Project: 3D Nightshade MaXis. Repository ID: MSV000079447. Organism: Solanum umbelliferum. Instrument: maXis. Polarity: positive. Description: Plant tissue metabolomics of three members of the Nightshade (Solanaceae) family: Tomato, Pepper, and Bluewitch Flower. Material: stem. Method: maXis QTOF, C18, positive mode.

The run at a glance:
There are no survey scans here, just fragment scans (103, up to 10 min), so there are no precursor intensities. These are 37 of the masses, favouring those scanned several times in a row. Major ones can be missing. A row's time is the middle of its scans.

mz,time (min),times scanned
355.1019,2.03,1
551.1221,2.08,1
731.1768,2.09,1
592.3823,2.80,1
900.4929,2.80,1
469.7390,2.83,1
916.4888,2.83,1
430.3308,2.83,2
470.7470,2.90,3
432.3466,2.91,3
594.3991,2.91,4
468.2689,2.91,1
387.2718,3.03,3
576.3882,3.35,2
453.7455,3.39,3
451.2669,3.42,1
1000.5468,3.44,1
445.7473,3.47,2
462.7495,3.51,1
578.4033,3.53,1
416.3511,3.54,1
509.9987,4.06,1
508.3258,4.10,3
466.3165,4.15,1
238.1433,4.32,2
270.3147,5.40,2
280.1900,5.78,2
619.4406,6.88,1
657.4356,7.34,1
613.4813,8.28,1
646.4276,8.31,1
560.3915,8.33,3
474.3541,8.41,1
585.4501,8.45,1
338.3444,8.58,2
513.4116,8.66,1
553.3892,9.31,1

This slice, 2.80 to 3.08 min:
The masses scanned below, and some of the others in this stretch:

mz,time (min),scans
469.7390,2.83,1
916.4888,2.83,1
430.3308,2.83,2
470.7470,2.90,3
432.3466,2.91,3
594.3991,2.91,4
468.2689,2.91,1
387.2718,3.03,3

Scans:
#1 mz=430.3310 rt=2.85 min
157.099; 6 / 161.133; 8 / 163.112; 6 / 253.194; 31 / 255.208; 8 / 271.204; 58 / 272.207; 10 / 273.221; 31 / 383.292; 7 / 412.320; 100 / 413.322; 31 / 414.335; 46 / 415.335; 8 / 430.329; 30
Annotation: The ion is C27H44NO3+.
Fragment ions: 430.329 C27H44NO3+ precursor; 412.320 C27H42NO2+ (loss of H2O); 383.292 C26H39O2+ (loss of CH5NO); 273.221 C19H29O+; 271.204 C19H27O+; 253.194 C19H25+; 163.112 C11H15O+; 161.133 C12H17+

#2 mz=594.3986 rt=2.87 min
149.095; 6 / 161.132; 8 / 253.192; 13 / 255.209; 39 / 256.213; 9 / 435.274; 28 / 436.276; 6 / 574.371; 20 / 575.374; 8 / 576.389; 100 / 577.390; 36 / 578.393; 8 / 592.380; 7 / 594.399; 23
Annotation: C33H56NO8+; most likely C33H55NO8 as [M+H]+. No structure assigned.
Candidates for C33H55NO8 [M+H]+, with the chance of each: 0.18 CC1CNC2(OC3CC4C5CCC6CC(OC7OC(CO)C(O)C(O)C7O)CCC6(C)C5CCC4(C)C3C2C)C(O)C1 (in silico); 0.82 not listed
Fragment ions: 594.399 C33H56NO8+ precursor; 576.389 C33H54NO7+ (loss of H2O); 435.274 C25H39O6+; 255.209 C19H27+; 161.132 C12H17+; 149.095 C10H13O+

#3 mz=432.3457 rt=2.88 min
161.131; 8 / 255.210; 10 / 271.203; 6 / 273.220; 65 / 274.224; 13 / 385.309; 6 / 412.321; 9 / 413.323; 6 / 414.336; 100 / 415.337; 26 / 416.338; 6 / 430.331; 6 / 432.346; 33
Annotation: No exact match. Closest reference: 22,26-Imino-5alpha-cholestan-3beta,16beta-diol, CC1CCC(C(C)C2C(O)CC3C4CCC5CC(O)CCC5(C)C4CCC32C)NC1 ([M+H]+ 418.3680), shifted by +13.9793 (+O -H2). That gives C27H45NO3 ([M+H]+). Reads as CH2 oxidized to a carbonyl. Treat the relationship as a lead only.
Fragment ions: 432.346 C27H46NO3+ precursor; 414.336 C27H44NO2+ (loss of H2O); 273.220 C19H29O+; 271.203 C19H27O+; 255.210 C19H27+; 161.131 C12H17+

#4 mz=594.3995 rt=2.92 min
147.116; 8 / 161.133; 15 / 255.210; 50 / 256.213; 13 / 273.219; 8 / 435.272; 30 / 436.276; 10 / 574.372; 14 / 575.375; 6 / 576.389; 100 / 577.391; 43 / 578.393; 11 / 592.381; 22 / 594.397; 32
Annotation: C33H56NO8+; most likely C33H55NO8 as [M+H]+. No structure assigned.
Candidates for C33H55NO8 [M+H]+, with the chance of each: 0.18 CC1CNC2(OC3CC4C5CCC6CC(OC7OC(CO)C(O)C(O)C7O)CCC6(C)C5CCC4(C)C3C2C)C(O)C1 (in silico); 0.82 not listed
Fragment ions: 594.397 C33H56NO8+ precursor; 576.389 C33H54NO7+ (loss of H2O); 435.272 C25H39O6+; 273.219 C19H29O+; 255.210 C19H27+; 161.133 C12H17+

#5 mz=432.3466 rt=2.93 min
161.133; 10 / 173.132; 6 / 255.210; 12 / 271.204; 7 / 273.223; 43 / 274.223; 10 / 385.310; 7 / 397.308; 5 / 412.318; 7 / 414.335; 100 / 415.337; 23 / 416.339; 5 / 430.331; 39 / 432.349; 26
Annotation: Level 3: related to the [M+H]+ ion of 22,26-Imino-5alpha-cholestan-3beta,16beta-diol, CC1CCC(C(C)C2C(O)CC3C4CCC5CC(O)CCC5(C)C4CCC32C)NC1, with +O -H2 (+13.9793 Da). Ion C27H46NO3+, neutral C27H45NO3. The formula is firmer than the structure.
Fragment ions: 432.349 C27H46NO3+ precursor; 414.335 C27H44NO2+ (loss of H2O); 273.223 C19H29O+; 271.204 C19H27O+; 255.210 C19H27+; 173.132 C13H17+; 161.133 C12H17+

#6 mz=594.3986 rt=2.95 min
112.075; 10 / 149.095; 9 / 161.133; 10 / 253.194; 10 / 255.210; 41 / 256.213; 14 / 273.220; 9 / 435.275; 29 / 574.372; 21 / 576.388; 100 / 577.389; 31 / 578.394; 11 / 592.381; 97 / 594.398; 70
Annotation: C33H56NO8+; most likely C33H55NO8 as [M+H]+. No structure assigned.
Candidates for C33H55NO8 [M+H]+, with the chance of each: 0.18 CC1CNC2(OC3CC4C5CCC6CC(OC7OC(CO)C(O)C(O)C7O)CCC6(C)C5CCC4(C)C3C2C)C(O)C1 (in silico); 0.82 not listed
Fragment ions: 594.398 C33H56NO8+ precursor; 576.388 C33H54NO7+ (loss of H2O); 435.275 C25H39O6+; 273.220 C19H29O+; 255.210 C19H27+; 253.194 C19H25+; 161.133 C12H17+; 149.095 C10H13O+; 112.075 C6H10NO+

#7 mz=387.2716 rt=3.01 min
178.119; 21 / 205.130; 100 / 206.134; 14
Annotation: The ion is C20H36N4NaO2+.
Fragment ions: 205.130 C10H18N2NaO+; 178.119 C9H17NNaO+

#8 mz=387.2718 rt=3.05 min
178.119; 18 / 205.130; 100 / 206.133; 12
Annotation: The ion is C20H36N4NaO2+.
Fragment ions: 205.130 C10H18N2NaO+; 178.119 C9H17NNaO+

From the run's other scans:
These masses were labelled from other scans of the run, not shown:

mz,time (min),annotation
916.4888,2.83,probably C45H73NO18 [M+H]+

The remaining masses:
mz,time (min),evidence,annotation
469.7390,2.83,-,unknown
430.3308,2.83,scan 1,C27H44NO3+
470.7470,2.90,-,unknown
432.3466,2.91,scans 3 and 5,probably C27H45NO3 [M+H]+
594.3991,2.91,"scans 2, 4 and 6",probably C33H55NO8 [M+H]+
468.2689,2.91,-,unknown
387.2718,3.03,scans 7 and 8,C20H36N4NaO2+